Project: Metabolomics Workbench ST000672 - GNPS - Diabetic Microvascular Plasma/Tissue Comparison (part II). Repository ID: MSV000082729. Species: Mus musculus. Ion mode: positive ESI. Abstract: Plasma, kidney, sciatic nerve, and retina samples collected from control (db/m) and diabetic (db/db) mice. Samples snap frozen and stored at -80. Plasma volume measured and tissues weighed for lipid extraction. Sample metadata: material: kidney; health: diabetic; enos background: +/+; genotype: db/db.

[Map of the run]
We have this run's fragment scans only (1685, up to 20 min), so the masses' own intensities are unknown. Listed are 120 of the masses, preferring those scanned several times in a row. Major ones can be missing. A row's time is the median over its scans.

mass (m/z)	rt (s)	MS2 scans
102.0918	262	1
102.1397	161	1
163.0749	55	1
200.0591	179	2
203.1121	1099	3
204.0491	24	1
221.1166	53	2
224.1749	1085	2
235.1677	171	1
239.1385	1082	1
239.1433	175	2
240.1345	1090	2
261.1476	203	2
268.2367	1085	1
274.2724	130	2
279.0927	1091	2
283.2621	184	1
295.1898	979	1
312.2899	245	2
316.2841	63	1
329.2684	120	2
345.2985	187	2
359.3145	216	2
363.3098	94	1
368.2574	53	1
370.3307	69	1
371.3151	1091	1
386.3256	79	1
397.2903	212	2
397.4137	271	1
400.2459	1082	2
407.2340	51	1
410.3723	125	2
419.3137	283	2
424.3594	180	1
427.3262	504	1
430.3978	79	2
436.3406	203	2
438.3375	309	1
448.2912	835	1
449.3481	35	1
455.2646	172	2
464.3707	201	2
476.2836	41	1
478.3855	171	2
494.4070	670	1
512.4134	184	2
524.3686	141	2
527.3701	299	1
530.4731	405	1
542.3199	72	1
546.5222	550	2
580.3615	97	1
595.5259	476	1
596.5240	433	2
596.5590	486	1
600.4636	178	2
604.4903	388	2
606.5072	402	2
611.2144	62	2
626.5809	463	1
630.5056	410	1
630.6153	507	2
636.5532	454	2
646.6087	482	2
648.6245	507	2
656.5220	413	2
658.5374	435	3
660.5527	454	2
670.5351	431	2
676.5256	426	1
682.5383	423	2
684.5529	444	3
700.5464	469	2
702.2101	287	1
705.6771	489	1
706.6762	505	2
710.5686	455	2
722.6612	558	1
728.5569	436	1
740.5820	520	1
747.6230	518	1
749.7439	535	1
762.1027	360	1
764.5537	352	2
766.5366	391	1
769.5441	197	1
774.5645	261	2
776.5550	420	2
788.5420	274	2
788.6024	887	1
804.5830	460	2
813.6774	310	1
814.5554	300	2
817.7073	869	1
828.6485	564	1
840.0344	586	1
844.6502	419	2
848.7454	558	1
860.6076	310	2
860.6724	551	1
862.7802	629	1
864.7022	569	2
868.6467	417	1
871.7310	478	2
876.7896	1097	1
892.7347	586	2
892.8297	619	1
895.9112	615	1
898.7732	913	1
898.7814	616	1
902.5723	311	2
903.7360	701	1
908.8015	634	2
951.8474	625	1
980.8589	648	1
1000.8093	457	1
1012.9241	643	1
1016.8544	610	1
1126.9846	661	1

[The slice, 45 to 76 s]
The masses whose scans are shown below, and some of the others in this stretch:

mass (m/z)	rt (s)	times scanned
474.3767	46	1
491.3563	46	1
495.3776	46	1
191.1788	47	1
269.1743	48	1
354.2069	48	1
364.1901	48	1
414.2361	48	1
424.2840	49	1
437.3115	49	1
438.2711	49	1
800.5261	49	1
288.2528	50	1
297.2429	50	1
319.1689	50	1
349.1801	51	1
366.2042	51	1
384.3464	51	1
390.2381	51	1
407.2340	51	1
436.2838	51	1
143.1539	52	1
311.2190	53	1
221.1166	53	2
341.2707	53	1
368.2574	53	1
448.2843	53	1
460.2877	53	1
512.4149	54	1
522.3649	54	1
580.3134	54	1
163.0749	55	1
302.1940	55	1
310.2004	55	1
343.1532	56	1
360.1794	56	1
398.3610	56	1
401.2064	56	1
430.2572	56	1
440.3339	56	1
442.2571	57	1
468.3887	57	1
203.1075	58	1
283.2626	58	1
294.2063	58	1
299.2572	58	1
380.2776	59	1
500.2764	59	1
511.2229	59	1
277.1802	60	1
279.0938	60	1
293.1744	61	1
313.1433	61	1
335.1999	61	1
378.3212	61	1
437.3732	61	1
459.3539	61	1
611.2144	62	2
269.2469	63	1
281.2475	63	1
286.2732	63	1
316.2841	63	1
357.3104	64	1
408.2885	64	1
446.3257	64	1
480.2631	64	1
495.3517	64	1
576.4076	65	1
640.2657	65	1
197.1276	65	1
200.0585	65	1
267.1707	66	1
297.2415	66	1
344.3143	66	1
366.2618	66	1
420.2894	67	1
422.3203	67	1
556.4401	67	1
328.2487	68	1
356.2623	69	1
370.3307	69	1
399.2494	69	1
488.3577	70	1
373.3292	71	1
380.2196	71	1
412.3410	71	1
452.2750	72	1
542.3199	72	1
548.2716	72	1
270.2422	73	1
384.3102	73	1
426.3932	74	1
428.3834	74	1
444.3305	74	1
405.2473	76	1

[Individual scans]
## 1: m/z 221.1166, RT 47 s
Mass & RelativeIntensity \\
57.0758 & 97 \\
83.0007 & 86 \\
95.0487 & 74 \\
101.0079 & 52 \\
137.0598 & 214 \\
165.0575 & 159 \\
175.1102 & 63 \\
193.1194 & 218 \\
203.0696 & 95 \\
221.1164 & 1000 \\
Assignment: Best ion formula, uncertain: C13H17O3+.

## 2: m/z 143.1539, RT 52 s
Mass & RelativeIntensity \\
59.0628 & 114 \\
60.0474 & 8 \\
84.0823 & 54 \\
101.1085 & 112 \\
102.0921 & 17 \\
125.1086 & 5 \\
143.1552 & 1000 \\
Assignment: Best ion formula, uncertain: C8H19N2+. This spectrum alone may not be enough to confirm it.

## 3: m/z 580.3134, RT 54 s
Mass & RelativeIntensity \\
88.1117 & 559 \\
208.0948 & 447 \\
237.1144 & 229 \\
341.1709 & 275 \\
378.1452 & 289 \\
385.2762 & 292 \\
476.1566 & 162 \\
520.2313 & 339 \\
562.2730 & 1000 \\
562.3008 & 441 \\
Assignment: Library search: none. Formula: undetermined. Fragments with one fitting formula: 88.1117 C5H14N+.

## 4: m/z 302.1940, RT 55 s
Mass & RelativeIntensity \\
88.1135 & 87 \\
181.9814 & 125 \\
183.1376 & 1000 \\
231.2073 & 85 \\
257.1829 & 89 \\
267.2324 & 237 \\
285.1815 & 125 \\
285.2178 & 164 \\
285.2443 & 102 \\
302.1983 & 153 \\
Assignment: Best ion formula, uncertain: C15H28NO5+. Confidence 0.67.
Assigned peaks: 183.1376 C11H19O2+ | 302.1983 C15H28NO5+ precursor

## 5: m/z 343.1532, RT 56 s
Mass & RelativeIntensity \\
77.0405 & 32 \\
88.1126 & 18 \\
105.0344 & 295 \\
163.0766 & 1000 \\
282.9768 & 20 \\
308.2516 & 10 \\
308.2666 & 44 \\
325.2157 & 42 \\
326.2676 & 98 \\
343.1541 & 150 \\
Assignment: The ion is C20H23O5+. This scan alone may not settle the call.

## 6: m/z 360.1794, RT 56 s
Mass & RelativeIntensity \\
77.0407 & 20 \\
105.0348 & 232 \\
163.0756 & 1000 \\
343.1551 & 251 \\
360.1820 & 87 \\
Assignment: Tentatively Di(propylene glycol) dibenzoate, CC(COCC(C)OC(=O)c1ccccc1)OC(=O)c1ccccc1 or a related isomer (C20H22O5, [M+NH4]+). Confidence 0.58.
Assigned peaks: 163.0756 C10H11O2+ | 343.1551 C20H23O5+ | 360.1820 C20H26NO5+ precursor
Candidates for C20H22O5 [M+NH4]+, with the chance of each: 40% Di(propylene glycol) dibenzoate, CC(COCC(C)OC(=O)c1ccccc1)OC(=O)c1ccccc1 | 8% 3-(3-benzoyloxypropoxy)propyl benzoate, O=C(OCCCOCCCOC(=O)c1ccccc1)c1ccccc1 | 4% 2-(2-benzoyloxypropoxy)propyl benzoate, CC(COC(=O)c1ccccc1)OCC(C)OC(=O)c1ccccc1 | 3% 2-(1-benzoyloxypropan-2-yloxy)propyl benzoate, CC(COC(=O)c1ccccc1)OC(C)COC(=O)c1ccccc1 | 45% something else

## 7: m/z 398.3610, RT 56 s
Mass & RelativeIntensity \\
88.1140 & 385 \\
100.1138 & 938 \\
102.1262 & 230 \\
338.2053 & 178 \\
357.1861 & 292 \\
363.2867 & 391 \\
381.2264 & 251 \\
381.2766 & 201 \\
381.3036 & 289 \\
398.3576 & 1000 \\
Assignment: Best ion formula, uncertain: C24H48NO3+.

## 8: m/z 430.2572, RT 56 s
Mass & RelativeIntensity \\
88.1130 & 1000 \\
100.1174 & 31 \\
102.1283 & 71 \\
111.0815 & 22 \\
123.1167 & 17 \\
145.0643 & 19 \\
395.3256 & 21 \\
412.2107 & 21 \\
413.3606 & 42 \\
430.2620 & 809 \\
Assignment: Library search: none. Candidate ion formulas, none certain: C25H36NO5+, score 0.57. Assuming C25H36NO5+: fragment formulas: 102.1283 C6H16N+, 88.1130 C5H14N+.

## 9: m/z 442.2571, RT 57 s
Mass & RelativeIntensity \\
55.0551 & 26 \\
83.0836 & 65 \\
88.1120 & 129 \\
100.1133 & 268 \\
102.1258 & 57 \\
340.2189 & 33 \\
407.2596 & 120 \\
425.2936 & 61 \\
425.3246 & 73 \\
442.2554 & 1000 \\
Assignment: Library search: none. Formula: undetermined. Fragments with one fitting formula: 88.1120 C5H14N+, 55.0551 C4H7+.

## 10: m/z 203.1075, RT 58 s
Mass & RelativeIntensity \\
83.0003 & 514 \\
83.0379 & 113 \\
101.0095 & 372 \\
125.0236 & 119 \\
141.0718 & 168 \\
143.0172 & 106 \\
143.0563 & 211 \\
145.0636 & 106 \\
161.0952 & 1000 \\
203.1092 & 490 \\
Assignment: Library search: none. Formula: undetermined.

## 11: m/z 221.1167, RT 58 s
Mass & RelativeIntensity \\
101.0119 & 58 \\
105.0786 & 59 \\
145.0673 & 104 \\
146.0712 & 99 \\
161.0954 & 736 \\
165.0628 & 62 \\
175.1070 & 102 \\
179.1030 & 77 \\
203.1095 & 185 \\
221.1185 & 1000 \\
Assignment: Likely formula C13H16O3 ([M+H]+, ion C13H17O3+). Confidence 0.76.
Assigned peaks: 161.0954 C11H13O+ | 221.1185 C13H17O3+ precursor

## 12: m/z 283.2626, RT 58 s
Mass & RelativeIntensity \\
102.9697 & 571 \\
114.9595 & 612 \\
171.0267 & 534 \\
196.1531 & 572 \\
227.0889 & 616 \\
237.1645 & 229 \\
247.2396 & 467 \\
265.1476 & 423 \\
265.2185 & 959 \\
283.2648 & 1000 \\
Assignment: Best ion formula, uncertain: C18H35O2+.

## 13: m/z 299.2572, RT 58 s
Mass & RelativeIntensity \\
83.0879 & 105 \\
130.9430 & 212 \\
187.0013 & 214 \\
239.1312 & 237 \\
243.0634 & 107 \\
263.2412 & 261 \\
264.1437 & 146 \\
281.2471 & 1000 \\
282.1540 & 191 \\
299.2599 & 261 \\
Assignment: The ion is C18H35O3+. This scan alone may not settle the call.

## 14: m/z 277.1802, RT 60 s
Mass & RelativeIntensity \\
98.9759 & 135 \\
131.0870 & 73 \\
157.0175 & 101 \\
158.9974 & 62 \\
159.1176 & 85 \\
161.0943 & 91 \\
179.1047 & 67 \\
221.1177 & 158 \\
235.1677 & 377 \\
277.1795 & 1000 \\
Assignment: Best ion formula, uncertain: C17H25O3+. This scan alone may not settle the call.

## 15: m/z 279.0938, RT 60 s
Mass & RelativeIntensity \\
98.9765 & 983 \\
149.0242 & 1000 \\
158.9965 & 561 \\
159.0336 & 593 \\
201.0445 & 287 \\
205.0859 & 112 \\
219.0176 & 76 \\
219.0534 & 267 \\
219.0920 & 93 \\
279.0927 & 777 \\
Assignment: The ion is C18H16OP+. Some main peaks are unassigned, so the spectrum may be mixed.

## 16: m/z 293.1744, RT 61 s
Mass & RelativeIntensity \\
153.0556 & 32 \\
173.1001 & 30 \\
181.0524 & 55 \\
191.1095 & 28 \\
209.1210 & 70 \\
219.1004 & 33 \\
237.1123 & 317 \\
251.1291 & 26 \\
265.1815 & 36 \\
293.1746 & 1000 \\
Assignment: Best ion formula, uncertain: C17H25O4+. This scan alone may not settle the call. Confidence 0.66.
Assigned peaks: 153.0556 C8H9O3+ | 219.1004 C13H15O3+ | 237.1123 C13H17O4+ | 251.1291 C14H19O4+ | 293.1746 C17H25O4+ precursor

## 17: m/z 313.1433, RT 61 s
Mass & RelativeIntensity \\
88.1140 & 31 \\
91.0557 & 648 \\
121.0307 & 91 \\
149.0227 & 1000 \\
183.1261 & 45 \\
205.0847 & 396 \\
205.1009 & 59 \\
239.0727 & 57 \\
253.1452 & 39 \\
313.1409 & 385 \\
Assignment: [M+H]+ of C19H20O4; probably Benzyl butyl phthalate, CCCCOC(=O)c1ccccc1C(=O)OCc1ccccc1 or a near isomer. Confidence 0.74. Class: Benzene and substituted derivatives. This scan alone may not settle the call.
Assigned peaks: 149.0227 C8H5O3+ | 205.0847 C12H13O3+ | 205.1009 C16H13+ | 313.1409 C19H21O4+ precursor

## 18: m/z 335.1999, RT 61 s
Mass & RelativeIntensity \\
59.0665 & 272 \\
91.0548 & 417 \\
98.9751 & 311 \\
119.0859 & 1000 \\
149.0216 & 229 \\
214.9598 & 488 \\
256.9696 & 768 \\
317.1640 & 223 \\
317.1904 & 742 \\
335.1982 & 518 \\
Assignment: Best ion formula, uncertain: C18H32NaO2S+. This ion alone may not settle the call.

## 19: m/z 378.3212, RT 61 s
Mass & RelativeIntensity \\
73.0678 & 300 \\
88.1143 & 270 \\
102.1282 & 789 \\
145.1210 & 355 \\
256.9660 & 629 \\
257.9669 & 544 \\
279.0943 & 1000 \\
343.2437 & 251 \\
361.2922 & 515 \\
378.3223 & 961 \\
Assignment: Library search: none. Formula: undetermined. Fragments with one fitting formula: 102.1282 C6H16N+.

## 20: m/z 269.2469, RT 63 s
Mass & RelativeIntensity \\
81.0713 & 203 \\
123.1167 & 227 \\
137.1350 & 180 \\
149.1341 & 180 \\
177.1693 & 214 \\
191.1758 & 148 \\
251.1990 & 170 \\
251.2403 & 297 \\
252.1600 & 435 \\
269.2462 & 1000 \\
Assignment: Best ion formula, uncertain: C17H33O2+.

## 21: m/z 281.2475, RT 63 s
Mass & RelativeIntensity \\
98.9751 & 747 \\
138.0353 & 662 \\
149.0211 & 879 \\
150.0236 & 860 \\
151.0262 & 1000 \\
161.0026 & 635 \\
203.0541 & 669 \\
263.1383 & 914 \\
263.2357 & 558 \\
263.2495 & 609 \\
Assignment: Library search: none. Formula: undetermined.

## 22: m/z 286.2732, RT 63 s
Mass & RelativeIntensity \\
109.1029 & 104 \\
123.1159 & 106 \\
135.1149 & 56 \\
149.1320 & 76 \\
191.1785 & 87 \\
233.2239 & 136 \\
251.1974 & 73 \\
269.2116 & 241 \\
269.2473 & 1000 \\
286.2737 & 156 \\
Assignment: Best ion formula, uncertain: C17H36NO2+. This ion alone may not settle the call. Confidence 0.81.
Assigned peaks: 123.1159 C9H15+ | 149.1320 C11H17+ | 191.1785 C14H23+ | 269.2473 C17H33O2+ | 286.2737 C17H36NO2+ precursor

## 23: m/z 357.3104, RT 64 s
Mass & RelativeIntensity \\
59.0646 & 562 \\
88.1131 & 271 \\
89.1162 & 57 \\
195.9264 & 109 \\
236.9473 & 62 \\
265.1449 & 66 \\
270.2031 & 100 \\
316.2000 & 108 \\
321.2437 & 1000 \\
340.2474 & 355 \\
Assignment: Best ion formula, uncertain: C20H41N2O3+. This ion alone may not settle the call.

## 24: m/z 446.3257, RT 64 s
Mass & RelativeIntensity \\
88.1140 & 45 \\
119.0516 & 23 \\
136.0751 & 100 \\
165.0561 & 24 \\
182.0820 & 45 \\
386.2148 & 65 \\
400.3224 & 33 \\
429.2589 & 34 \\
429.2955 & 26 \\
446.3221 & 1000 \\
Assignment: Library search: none. Formula: undetermined. Neutral losses: CH2O2 to 400.3224.

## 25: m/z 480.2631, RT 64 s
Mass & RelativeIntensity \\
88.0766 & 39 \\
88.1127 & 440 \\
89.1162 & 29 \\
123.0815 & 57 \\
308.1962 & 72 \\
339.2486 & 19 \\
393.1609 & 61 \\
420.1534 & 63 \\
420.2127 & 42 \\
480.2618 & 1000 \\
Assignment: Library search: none. Formula: undetermined. Fragments with one fitting formula: 123.0815 C8H11O+, 88.1127 C5H14N+, 88.0766 C4H10NO+.

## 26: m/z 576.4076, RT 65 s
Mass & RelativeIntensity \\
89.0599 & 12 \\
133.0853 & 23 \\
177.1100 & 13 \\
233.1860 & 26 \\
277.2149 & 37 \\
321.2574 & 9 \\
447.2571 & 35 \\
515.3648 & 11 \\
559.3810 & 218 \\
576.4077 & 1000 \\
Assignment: Likely Anapoe-X-114, CC(C)(C)CC(C)(C)c1ccc(OCCOCCOCCOCCOCCOCCOCCOCCO)cc1 (C30H54O9, [M+NH4]+). Confidence 0.72. Class: Benzene and substituted derivatives.
Assigned peaks: 89.0599 C4H9O2+ (*CCOCCO) | 133.0853 C6H13O3+ (*CCOCCOCCO) | 277.2149 C18H29O2+ (*CCOCCOc1ccc(C(C)(C)CC(C)(C)C)cc1) | 447.2571 C22H39O9+ (*c1ccc(OCCOCCOCCOCCOCCOCCOCCOCCO)cc1) | 559.3810 C30H55O9+ | 576.4077 C30H58NO9+ precursor
Candidates for C30H54O9 [M+NH4]+, with the chance of each: 72% Anapoe-X-114, CC(C)(C)CC(C)(C)c1ccc(OCCOCCOCCOCCOCCOCCOCCOCCO)cc1 | 5% CCCCCCCCc1ccc(OCCOCCOCCOCCOCCOCCOCCOCCO)cc1 | 23% something else

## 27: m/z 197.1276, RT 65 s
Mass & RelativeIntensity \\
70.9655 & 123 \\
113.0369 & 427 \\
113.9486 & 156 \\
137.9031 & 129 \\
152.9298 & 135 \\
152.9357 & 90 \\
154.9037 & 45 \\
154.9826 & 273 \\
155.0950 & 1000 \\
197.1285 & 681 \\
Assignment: Best ion formula, uncertain: C10H17N2O2+. This scan alone may not settle the call.

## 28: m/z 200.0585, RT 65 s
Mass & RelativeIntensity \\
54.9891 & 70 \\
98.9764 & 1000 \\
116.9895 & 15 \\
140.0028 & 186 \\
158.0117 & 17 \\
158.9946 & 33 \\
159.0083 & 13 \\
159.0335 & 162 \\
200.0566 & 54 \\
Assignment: Reads as calcium adduct ion (CaC7H14NO3+). Confidence 0.58.

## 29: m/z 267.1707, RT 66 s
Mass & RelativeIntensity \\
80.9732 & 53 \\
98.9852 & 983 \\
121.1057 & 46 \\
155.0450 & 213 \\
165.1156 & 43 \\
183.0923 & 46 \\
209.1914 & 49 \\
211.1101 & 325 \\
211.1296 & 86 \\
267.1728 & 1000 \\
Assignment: The ion is C12H28O4P+. This scan alone may not settle the call.

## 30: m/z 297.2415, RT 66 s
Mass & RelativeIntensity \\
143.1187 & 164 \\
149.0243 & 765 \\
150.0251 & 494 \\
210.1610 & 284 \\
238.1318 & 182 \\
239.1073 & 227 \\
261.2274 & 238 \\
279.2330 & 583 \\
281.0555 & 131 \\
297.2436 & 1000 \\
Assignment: Likely formula C18H32O3 ([M+H]+, ion C18H33O3+).

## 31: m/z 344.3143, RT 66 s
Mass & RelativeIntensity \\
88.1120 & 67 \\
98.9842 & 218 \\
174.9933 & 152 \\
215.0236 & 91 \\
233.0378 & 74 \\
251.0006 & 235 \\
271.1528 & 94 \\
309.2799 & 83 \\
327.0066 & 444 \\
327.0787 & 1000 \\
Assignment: Best ion formula, uncertain: C20H42NO3+. Some main peaks are unassigned, so the spectrum may be mixed.

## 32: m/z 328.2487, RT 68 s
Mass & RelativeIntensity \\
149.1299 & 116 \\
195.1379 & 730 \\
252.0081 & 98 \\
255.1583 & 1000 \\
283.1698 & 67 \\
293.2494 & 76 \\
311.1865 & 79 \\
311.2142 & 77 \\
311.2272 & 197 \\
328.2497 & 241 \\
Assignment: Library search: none. Candidate ion formulas, none certain: C18H34NO4+, score 0.13.

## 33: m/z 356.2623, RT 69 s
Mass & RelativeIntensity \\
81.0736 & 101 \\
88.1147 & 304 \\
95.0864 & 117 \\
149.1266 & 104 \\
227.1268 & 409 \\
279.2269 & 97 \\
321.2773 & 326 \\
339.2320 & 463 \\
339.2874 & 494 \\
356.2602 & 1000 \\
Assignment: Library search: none. Formula: undetermined. Fragments with one fitting formula: 95.0864 C7H11+.

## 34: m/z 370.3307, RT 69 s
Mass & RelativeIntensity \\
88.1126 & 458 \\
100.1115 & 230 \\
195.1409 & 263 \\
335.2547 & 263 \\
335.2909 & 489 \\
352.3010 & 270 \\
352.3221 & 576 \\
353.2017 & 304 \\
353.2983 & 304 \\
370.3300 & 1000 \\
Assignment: The ion is C22H44NO3+.

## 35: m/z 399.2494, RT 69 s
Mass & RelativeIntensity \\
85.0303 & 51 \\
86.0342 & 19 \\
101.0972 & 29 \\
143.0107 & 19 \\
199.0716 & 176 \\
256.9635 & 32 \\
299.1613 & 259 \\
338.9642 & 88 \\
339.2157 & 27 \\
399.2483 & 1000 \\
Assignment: The ion is C18H40O7P+. This scan alone may not settle the call.

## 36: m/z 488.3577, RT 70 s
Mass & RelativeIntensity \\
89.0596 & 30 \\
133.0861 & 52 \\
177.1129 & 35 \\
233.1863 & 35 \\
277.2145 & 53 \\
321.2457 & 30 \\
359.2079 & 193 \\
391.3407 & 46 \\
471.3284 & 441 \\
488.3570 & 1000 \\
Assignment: The ion is C26H50NO7+. This scan alone may not settle the call.

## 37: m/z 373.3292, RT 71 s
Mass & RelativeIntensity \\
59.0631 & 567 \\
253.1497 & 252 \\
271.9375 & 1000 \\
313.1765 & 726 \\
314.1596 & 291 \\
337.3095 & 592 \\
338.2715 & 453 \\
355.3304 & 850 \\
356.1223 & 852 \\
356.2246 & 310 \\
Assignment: Best ion formula, uncertain: C22H45O4+.

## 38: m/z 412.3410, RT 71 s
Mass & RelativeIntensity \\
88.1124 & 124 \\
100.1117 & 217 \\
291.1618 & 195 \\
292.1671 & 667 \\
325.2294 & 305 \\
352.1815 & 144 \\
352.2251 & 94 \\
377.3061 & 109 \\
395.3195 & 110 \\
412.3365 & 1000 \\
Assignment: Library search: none. Formula: undetermined. Neutral losses: H2O + NH3 to 377.3061. Fragments with one fitting formula: 100.1117 C6H14N+, 88.1124 C5H14N+.

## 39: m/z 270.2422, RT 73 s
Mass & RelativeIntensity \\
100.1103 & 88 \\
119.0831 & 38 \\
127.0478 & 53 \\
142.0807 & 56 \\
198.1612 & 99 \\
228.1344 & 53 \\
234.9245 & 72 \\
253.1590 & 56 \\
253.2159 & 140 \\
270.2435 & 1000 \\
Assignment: Best ion formula, uncertain: C16H32NO2+.

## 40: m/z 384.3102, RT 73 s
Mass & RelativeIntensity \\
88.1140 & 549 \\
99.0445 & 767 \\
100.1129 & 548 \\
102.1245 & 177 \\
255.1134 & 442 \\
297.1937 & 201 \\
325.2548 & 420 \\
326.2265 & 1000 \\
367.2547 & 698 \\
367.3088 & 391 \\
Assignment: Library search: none. Formula: undetermined. Fragments with one fitting formula: 100.1129 C6H14N+, 99.0445 C5H7O2+.

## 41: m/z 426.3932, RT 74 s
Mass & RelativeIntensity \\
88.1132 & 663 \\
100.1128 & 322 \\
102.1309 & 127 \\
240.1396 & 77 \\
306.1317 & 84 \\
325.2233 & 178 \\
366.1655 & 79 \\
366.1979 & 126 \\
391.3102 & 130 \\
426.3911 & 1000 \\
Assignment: Best ion formula, uncertain: C26H52NO3+. This scan alone may not settle the call.

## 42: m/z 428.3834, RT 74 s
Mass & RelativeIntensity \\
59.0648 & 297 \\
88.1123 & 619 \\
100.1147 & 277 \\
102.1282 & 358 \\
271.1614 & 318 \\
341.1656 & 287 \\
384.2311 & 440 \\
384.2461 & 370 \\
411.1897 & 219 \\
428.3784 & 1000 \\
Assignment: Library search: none. Formula: undetermined. Fragments with one fitting formula: 102.1282 C6H16N+, 88.1123 C5H14N+.

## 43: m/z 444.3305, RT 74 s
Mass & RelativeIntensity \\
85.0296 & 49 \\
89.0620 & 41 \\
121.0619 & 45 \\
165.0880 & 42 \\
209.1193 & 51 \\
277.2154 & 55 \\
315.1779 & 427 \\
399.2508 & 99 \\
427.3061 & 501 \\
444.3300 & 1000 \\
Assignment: The ion is C24H46NO6+. This scan alone may not settle the call.

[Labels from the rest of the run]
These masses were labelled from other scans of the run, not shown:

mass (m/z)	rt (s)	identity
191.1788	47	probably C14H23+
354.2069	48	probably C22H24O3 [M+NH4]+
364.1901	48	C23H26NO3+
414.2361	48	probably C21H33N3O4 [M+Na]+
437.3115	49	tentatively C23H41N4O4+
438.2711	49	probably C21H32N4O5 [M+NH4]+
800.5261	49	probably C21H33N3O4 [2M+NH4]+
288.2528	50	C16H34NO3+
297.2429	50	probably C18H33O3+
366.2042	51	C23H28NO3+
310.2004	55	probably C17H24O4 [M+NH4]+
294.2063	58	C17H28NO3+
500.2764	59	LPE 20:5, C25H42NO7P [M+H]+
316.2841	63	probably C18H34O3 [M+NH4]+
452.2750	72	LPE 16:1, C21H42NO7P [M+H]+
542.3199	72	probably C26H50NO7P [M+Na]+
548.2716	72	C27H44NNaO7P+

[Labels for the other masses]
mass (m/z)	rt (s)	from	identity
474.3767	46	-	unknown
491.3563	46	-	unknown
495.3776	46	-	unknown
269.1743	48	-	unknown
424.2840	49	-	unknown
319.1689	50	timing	probably [M+H-H2O]+ of the molecule that gives 354.2069 (C22H24O3)
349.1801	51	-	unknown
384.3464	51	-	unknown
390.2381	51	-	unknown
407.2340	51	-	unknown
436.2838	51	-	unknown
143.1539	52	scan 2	tentatively C8H19N2+
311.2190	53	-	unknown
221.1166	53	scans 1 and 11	probably C13H16O3 [M+H]+
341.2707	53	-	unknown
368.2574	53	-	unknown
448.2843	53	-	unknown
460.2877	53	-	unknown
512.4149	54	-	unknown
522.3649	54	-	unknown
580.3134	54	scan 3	unknown
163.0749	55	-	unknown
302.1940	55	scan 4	tentatively C15H28NO5+
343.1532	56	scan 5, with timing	probably [M+H]+ of the molecule that gives 360.1794 (tentatively Di(propylene glycol) dibenzoate or an isomer), usually a lab contaminant
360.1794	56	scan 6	tentatively Di(propylene glycol) dibenzoate or an isomer, C20H22O5 [M+NH4]+, usually a lab contaminant
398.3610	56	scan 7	tentatively C24H48NO3+
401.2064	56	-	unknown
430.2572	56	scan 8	unknown
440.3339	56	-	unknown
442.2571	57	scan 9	unknown
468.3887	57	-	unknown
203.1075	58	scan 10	unknown
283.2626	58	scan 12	tentatively C18H35O2+
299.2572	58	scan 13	probably C18H35O3+
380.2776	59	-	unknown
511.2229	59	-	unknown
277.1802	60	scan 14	tentatively C17H25O3+
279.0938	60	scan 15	probably C18H16OP+ (the spectrum may be mixed)
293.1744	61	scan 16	tentatively C17H25O4+
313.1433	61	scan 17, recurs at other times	likely Benzyl butyl phthalate or an isomer, C19H20O4 [M+H]+, usually a lab contaminant (perhaps background, or a peak's tail)
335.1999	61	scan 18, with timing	tentatively C18H32NaO2S+, though it may just be [M+K]+ of the molecule that gives 297.2415 (C18H32O3)
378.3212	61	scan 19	unknown
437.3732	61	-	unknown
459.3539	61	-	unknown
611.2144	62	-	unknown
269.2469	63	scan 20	tentatively C17H33O2+
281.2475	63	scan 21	unknown
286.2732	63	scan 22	tentatively C17H36NO2+
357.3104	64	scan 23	tentatively C20H41N2O3+
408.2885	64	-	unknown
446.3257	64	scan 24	unknown
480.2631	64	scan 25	unknown
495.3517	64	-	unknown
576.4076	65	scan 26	likely Anapoe-X-114, C30H54O9 [M+NH4]+, usually a lab contaminant
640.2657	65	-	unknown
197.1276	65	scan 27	tentatively C10H17N2O2+
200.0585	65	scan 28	probably a calcium adduct ion
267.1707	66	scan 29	probably C12H28O4P+
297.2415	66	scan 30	probably C18H32O3 [M+H]+
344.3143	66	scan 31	tentatively C20H42NO3+ (the spectrum may be mixed)
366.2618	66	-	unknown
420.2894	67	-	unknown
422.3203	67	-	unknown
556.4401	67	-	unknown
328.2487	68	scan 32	unknown
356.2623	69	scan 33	unknown
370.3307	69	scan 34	probably C22H44NO3+
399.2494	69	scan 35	probably C18H40O7P+
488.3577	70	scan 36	probably C26H50NO7+
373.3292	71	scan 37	tentatively C22H45O4+
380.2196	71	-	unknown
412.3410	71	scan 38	unknown
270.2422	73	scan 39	tentatively C16H32NO2+
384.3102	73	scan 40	unknown
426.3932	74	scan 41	tentatively C26H52NO3+
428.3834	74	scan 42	unknown
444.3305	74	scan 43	probably C24H46NO6+
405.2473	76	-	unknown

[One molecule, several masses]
- At 48 s, 2 masses probably come from one molecule, C22H24O3: 354.2069 [M+NH4]+ and 319.1689 [M+H-H2O]+.
- At 56 s, 2 masses probably come from one molecule, tentatively Di(propylene glycol) dibenzoate or an isomer (C20H22O5), usually a lab contaminant: 360.1794 [M+NH4]+ and 343.1532 [M+H]+.